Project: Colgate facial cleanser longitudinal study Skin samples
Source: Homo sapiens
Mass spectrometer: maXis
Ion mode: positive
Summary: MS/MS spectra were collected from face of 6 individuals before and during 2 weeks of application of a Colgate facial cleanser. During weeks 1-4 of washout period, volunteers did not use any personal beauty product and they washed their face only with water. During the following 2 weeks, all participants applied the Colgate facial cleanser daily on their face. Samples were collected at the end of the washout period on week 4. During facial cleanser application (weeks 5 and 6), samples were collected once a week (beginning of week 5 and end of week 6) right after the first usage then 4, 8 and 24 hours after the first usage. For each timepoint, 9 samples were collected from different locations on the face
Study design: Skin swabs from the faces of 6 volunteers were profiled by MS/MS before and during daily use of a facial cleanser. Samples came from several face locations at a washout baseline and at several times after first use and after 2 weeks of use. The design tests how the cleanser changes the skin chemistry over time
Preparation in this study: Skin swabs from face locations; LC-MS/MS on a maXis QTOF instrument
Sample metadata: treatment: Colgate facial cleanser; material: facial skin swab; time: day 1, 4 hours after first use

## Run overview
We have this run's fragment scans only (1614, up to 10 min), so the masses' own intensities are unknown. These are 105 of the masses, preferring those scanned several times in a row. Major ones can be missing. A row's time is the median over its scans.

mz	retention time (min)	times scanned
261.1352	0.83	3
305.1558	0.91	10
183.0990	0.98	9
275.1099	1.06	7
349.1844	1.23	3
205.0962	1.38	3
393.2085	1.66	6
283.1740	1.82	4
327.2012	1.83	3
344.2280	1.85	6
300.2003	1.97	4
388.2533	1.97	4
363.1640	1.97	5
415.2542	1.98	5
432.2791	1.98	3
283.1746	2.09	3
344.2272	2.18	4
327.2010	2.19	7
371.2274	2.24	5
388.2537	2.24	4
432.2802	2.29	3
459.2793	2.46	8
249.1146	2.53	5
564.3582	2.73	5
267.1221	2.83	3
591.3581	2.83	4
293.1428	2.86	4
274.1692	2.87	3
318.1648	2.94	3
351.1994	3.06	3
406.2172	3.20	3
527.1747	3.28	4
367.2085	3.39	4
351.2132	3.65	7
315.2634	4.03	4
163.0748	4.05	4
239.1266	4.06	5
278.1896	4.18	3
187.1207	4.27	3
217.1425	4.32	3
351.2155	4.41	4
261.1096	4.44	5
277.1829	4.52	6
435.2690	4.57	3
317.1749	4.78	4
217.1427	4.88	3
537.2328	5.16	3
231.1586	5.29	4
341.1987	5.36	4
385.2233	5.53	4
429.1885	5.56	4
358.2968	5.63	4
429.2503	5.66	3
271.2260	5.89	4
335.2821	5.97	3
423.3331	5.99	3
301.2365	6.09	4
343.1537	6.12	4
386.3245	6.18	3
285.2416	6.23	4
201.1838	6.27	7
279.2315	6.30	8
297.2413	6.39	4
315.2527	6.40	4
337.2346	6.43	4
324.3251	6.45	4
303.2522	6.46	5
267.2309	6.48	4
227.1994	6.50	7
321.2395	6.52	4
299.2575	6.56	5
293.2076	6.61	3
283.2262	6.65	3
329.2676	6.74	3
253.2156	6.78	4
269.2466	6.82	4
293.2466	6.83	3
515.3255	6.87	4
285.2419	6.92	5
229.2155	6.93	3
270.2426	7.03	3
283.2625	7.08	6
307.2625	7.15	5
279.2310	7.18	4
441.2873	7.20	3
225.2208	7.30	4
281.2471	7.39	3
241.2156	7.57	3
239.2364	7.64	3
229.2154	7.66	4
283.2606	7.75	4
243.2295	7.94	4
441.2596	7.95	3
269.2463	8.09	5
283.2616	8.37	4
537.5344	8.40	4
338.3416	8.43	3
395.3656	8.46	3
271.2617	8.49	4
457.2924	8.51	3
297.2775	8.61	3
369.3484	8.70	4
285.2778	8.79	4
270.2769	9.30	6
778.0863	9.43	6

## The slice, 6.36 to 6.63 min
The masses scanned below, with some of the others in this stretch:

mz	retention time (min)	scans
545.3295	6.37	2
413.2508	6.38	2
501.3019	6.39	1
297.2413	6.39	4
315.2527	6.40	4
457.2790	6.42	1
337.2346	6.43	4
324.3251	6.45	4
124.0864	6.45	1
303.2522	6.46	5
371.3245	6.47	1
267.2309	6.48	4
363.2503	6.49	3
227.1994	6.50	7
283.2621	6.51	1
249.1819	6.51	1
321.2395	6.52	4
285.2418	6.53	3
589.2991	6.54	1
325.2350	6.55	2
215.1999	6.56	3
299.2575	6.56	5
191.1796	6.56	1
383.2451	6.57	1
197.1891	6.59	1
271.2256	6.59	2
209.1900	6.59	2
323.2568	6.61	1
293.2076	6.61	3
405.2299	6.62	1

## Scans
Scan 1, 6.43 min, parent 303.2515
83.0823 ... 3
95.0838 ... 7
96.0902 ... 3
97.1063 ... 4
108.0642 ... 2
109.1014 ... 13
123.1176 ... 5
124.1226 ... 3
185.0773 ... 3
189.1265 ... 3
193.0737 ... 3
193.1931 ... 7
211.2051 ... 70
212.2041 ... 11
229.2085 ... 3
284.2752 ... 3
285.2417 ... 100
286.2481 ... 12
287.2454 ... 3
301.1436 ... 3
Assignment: Tentatively the lipid MG 14:0 (C17H34O4, [M+H]+). A better scan would help confirm this. Confidence 0.51.
Peak assignments:
- m/z 109.1014 C8H13+
- m/z 123.1176 C9H15+
- m/z 211.2051 C14H27O+ (C3H8O3 lost)
- m/z 285.2417 C17H33O3+ (H2O lost)

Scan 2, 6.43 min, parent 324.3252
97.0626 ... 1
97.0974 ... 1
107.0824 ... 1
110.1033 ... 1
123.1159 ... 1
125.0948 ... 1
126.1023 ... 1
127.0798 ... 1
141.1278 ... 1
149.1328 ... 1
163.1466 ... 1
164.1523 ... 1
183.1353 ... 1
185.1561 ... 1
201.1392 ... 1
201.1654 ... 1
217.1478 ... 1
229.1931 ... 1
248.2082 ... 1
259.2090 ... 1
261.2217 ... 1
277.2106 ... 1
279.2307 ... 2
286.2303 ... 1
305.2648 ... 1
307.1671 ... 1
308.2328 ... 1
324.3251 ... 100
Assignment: Best ion formula, uncertain: C21H42NO+. A better scan would help confirm this.

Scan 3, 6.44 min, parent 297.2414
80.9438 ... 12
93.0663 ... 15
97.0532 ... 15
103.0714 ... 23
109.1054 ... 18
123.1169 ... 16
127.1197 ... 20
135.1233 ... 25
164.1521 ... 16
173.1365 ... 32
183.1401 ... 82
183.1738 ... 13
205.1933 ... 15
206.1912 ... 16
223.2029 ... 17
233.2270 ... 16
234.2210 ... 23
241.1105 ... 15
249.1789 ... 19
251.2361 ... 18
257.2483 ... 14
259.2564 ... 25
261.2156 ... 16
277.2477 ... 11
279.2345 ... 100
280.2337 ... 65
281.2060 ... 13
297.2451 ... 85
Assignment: Losses from the precursor: CH2O2 to 251.2361, CH2O2 + H2O to 233.2270. Small ions: 123.1169 C9H15+.

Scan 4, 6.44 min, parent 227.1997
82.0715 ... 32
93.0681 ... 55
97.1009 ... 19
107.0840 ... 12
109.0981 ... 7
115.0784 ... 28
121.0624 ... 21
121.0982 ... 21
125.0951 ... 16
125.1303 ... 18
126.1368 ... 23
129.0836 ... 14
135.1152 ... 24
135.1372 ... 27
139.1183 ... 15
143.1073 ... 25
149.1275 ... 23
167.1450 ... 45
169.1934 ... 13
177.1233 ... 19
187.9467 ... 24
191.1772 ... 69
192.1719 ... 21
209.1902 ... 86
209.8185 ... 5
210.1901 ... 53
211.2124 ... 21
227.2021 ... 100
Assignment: Ion C14H27O2+, likely [M+H]+ of C14H26O2; structure open. Much of the strong signal is not assigned to this ion.

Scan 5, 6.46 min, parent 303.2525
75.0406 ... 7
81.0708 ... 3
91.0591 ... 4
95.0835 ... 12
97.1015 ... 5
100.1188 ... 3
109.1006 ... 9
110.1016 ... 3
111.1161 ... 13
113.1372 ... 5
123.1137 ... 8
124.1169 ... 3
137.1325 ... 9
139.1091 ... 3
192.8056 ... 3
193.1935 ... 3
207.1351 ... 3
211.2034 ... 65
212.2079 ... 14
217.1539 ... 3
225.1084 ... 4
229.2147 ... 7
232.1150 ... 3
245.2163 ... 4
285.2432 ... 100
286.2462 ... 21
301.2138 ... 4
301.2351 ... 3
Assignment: Tentatively the lipid MG 14:0 (C17H34O4, [M+H]+). A better scan would help confirm this. Confidence 0.53.
Peak assignments:
- m/z 97.1015 C7H13+
- m/z 109.1006 C8H13+
- m/z 111.1161 C8H15+ (C9H20O4 lost)
- m/z 137.1325 C10H17+
- m/z 229.2147 C14H29O2+ (C3H6O2 lost)
- m/z 285.2432 C17H33O3+ (H2O lost)

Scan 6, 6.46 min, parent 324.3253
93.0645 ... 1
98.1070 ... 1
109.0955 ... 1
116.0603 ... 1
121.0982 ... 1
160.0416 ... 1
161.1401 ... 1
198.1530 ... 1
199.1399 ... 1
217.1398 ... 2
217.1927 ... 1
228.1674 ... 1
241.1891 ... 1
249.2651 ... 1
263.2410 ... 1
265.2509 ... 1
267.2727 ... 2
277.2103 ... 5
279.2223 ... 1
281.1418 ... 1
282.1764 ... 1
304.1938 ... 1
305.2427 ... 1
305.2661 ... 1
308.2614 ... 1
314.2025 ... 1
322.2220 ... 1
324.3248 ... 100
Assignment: Best ion formula, uncertain: C21H42NO+. A better scan would help confirm this.

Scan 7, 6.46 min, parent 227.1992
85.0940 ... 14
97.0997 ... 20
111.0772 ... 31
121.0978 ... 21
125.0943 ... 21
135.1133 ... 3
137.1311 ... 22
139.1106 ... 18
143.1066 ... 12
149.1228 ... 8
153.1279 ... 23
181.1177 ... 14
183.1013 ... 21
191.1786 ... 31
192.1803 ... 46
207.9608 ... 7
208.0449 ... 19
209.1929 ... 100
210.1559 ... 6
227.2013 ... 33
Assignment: Ion C14H27O2+, likely [M+H]+ of C14H26O2; structure open. Much of the strong signal is not assigned to this ion.

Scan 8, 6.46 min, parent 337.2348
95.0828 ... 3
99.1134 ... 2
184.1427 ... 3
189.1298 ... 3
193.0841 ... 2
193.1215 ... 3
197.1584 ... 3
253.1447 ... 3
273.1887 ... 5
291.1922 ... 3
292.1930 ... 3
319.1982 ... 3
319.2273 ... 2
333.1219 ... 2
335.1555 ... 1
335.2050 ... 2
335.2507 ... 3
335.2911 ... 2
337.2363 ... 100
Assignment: Best ion formula, uncertain: C20H33O4+. A better scan would help confirm this.

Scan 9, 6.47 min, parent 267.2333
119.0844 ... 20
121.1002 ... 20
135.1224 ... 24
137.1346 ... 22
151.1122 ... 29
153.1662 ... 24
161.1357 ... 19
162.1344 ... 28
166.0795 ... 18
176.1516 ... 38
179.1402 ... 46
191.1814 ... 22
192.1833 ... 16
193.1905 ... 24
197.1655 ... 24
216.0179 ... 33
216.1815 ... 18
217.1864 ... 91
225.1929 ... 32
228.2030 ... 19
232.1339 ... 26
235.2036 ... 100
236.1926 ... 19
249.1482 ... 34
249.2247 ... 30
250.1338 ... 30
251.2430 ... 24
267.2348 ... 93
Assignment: Losses from the precursor: CH5N to 236.1926. Small ions: 151.1122 C10H15O+.

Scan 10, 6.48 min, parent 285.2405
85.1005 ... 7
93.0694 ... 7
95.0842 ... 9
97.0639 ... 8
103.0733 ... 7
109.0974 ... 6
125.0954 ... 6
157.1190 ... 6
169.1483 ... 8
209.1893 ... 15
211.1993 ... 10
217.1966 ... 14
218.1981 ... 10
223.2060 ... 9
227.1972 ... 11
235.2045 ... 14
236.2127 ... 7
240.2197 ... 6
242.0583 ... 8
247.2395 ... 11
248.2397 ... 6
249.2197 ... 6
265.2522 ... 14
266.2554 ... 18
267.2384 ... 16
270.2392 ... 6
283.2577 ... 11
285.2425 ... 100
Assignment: Composition C17H33O3+; not identified further. A better scan would help confirm this.

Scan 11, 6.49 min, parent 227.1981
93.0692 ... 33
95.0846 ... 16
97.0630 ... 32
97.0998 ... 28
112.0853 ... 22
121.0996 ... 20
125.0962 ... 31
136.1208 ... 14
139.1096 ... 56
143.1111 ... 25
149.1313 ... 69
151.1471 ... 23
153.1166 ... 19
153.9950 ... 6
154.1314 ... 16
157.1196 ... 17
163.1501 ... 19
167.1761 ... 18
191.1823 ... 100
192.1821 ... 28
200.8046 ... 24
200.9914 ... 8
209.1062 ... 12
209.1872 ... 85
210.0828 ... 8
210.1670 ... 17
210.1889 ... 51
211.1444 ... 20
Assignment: Losses from the precursor: H2O to 209.1872, C2H4O2 to 167.1761. Small ions: 97.0998 C7H13+.

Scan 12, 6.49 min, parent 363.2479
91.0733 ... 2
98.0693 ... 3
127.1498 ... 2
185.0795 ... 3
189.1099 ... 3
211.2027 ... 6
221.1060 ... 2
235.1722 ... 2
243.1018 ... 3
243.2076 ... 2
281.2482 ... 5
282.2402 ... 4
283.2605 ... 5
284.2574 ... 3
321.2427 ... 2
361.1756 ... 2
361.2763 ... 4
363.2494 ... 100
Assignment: Best ion formula, uncertain: C20H36NaO4+. A better scan would help confirm this.

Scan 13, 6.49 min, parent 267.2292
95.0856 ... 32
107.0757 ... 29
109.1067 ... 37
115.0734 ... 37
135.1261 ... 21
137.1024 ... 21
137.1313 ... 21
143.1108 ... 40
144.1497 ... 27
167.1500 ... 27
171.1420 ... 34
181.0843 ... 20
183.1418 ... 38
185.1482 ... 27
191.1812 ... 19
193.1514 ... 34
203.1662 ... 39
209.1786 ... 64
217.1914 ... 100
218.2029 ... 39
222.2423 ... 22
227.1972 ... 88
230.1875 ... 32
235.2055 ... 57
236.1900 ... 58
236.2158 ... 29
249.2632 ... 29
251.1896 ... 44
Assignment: Composition C17H31O2+; not identified further. A better scan would help confirm this. Much of the strong signal is not assigned to this ion.

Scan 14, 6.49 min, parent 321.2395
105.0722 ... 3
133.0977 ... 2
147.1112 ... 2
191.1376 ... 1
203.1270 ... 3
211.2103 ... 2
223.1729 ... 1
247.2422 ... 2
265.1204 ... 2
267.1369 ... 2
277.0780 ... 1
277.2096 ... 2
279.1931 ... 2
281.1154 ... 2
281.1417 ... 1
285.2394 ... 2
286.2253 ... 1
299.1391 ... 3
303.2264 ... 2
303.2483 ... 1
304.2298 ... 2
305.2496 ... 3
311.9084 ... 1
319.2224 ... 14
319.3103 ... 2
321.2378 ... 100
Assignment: Ranked ion formulas (unconfirmed): C15H33N2O5+, score 0.19. Losses from the precursor: C3H6 to 279.1931.

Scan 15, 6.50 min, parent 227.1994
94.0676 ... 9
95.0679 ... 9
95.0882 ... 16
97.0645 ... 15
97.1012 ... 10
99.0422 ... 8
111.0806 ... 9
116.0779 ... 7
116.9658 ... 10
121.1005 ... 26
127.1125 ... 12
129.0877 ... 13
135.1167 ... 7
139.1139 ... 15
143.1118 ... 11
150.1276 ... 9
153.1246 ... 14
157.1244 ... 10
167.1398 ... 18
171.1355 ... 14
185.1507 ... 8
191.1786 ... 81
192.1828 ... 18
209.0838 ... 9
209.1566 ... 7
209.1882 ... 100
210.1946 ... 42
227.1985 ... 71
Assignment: Ion C14H27O2+, likely [M+H]+ of C14H26O2; structure open. A better scan would help confirm this. Confidence 0.89.
Peak assignments:
- m/z 97.0645 C6H9O+ (C8H18O lost)
- m/z 97.1012 C7H13+ (C7H14O2 lost)
- m/z 111.0806 C7H11O+ (C7H16O lost)
- m/z 121.1005 C9H13+
- m/z 127.1125 C8H15O+ (C6H12O lost)
- m/z 191.1786 C14H23+ (2 H2O lost)
- m/z 209.1882 C14H25O+ (H2O lost)
- m/z 227.1985 C14H27O2+ (precursor)

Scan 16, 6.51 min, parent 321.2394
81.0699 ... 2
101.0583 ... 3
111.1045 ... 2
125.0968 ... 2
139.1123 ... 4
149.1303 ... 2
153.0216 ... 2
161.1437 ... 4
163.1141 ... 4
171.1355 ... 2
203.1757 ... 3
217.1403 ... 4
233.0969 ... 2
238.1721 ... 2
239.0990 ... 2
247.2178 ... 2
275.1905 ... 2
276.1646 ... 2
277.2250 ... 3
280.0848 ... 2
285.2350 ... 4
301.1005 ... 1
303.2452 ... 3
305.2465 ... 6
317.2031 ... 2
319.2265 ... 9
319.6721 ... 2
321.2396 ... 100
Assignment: Best ion formula, uncertain: C20H33O3+. A better scan would help confirm this.

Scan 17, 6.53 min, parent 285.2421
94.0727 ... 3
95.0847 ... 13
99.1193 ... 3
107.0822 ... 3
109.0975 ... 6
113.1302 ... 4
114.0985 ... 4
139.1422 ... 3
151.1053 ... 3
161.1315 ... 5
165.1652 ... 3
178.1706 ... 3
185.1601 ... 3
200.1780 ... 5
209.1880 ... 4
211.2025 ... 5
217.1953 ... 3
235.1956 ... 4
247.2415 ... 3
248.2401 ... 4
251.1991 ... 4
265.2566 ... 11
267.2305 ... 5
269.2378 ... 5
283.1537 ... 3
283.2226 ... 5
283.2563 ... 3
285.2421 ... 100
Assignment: Best ion formula, uncertain: C17H33O3+.

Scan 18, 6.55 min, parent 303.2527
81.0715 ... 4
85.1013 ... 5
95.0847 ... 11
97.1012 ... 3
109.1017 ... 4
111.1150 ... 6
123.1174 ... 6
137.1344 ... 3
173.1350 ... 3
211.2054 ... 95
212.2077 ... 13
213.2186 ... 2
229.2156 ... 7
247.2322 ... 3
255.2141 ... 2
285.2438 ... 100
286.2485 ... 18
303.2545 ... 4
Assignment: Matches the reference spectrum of MG 14:0: C17H34O4, ion [M+H]+. Compound class: monoacylglycerol.
Peak assignments:
- m/z 85.1013 C6H13+
- m/z 95.0847 C7H11+
- m/z 97.1012 C7H13+
- m/z 109.1017 C8H13+
- m/z 123.1174 C9H15+
- m/z 211.2054 C14H27O+ (C3H8O3 lost)
- m/z 229.2156 C14H29O2+ (C3H6O2 lost)
- m/z 285.2438 C17H33O3+ (H2O lost)
- m/z 303.2545 C17H35O4+ (precursor)

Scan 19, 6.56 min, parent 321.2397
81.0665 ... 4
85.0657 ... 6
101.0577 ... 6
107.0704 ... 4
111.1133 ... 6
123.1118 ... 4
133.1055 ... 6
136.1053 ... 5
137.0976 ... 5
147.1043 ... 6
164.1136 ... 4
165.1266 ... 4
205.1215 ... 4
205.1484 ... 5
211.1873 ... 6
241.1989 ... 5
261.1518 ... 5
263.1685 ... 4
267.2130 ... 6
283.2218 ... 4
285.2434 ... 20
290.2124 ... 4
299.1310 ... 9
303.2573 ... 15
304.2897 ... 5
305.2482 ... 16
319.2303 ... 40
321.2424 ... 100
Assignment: Best ion formula, uncertain: C20H33O3+. A better scan would help confirm this.

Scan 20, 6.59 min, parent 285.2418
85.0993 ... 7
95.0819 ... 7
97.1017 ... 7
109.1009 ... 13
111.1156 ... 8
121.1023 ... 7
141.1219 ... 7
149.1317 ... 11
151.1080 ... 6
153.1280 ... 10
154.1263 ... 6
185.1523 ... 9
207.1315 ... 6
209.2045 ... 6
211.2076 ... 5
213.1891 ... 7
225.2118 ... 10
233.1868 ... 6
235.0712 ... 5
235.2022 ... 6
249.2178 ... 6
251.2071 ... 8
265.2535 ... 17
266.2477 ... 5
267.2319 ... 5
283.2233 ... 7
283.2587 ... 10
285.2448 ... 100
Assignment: Losses from the precursor: H2O to 267.2319. Small ions: 153.1280 C10H17O+, 111.1156 C8H15+, 109.1009 C8H13+, 97.1017 C7H13+.

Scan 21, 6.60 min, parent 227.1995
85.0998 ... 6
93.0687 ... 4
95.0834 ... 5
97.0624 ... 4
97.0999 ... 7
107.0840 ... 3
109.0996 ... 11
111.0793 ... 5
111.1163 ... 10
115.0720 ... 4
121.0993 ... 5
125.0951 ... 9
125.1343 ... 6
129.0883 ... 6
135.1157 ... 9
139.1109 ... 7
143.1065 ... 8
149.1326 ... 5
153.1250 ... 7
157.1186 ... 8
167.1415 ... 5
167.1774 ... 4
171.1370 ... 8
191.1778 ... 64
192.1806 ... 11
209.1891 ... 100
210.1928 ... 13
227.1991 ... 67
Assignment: [M+H]+ of C14H26O2; a weak lead is delta-Tetradecalactone, CCCCCCCCCC1CCCC(=O)O1 or something close to it. Confidence 0.51. Class: Lactones.
Peak assignments:
- m/z 85.0998 C6H13+ (C8H14O2 lost)
- m/z 97.0999 C7H13+ (C7H14O2 lost)
- m/z 111.0793 C7H11O+ (C7H16O lost)
- m/z 111.1163 C8H15+ (C6H12O2 lost)
- m/z 125.0951 C8H13O+ (C6H14O lost)
- m/z 139.1109 C9H15O+ (C5H12O lost)
- m/z 143.1065 C8H15O2+ (C6H12 lost)
- m/z 149.1326 C11H17+
- m/z 167.1415 C11H19O+ (C3H8O lost)
- m/z 171.1370 C10H19O2+ (C4H8 lost)
- m/z 191.1778 C14H23+ (2 H2O lost)
- m/z 209.1891 C14H25O+ (H2O lost)
- m/z 227.1991 C14H27O2+ (precursor)
Possible structures for C14H26O2 [M+H]+ (probability):
- delta-Tetradecalactone, CCCCCCCCCC1CCCC(=O)O1: 36%
- gamma-Tetradecalactone, CCCCCCCCCCC1CCC(=O)O1: 7%
- 8-heptyloxocan-2-one, CCCCCCCC1CCCCCC(=O)O1: 4%
- not listed: 53%

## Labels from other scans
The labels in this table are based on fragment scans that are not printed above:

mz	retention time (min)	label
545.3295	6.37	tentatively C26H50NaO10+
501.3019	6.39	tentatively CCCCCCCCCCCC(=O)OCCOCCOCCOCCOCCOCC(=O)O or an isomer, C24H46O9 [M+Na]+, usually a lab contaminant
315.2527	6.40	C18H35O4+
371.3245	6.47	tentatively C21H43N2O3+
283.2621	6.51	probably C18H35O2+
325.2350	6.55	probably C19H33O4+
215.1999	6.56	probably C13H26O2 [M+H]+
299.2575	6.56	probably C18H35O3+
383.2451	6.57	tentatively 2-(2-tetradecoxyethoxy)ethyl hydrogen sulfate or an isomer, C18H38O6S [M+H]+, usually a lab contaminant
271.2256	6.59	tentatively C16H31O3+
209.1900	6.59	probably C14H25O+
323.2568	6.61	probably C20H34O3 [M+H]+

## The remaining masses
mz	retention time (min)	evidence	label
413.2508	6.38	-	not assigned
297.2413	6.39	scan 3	not assigned
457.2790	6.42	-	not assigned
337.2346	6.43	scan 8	tentatively C20H33O4+
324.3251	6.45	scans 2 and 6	tentatively C21H42NO+
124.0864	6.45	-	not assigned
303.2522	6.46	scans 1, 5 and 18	putatively MG 14:0, C17H34O4 [M+H]+
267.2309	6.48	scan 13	probably C17H31O2+ (the spectrum may be mixed)
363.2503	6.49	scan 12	tentatively C20H36NaO4+
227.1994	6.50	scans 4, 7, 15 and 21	tentatively delta-Tetradecalactone or an isomer, C14H26O2 [M+H]+
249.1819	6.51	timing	probably [M+Na]+ of the molecule that gives 227.1994 (tentatively delta-Tetradecalactone or an isomer)
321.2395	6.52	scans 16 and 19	tentatively C20H33O3+
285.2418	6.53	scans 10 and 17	probably C17H33O3+
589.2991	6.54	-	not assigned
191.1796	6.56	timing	probably [M+H-2H2O]+ of the molecule that gives 227.1994 (tentatively delta-Tetradecalactone or an isomer)
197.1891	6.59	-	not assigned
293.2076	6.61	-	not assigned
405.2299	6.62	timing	probably [M+Na]+ of the molecule that gives 383.2451 (C18H38O6S), usually a lab contaminant

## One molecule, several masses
- At 6.50 min, 3 masses probably come from one molecule, tentatively delta-Tetradecalactone or an isomer (C14H26O2): 227.1994 [M+H]+, 249.1819 [M+Na]+ and 191.1796 [M+H-2H2O]+.
- At 6.57 min, 2 masses probably come from one molecule, tentatively 2-(2-tetradecoxyethoxy)ethyl hydrogen sulfate or an isomer (C18H38O6S), usually a lab contaminant: 383.2451 [M+H]+ and 405.2299 [M+Na]+.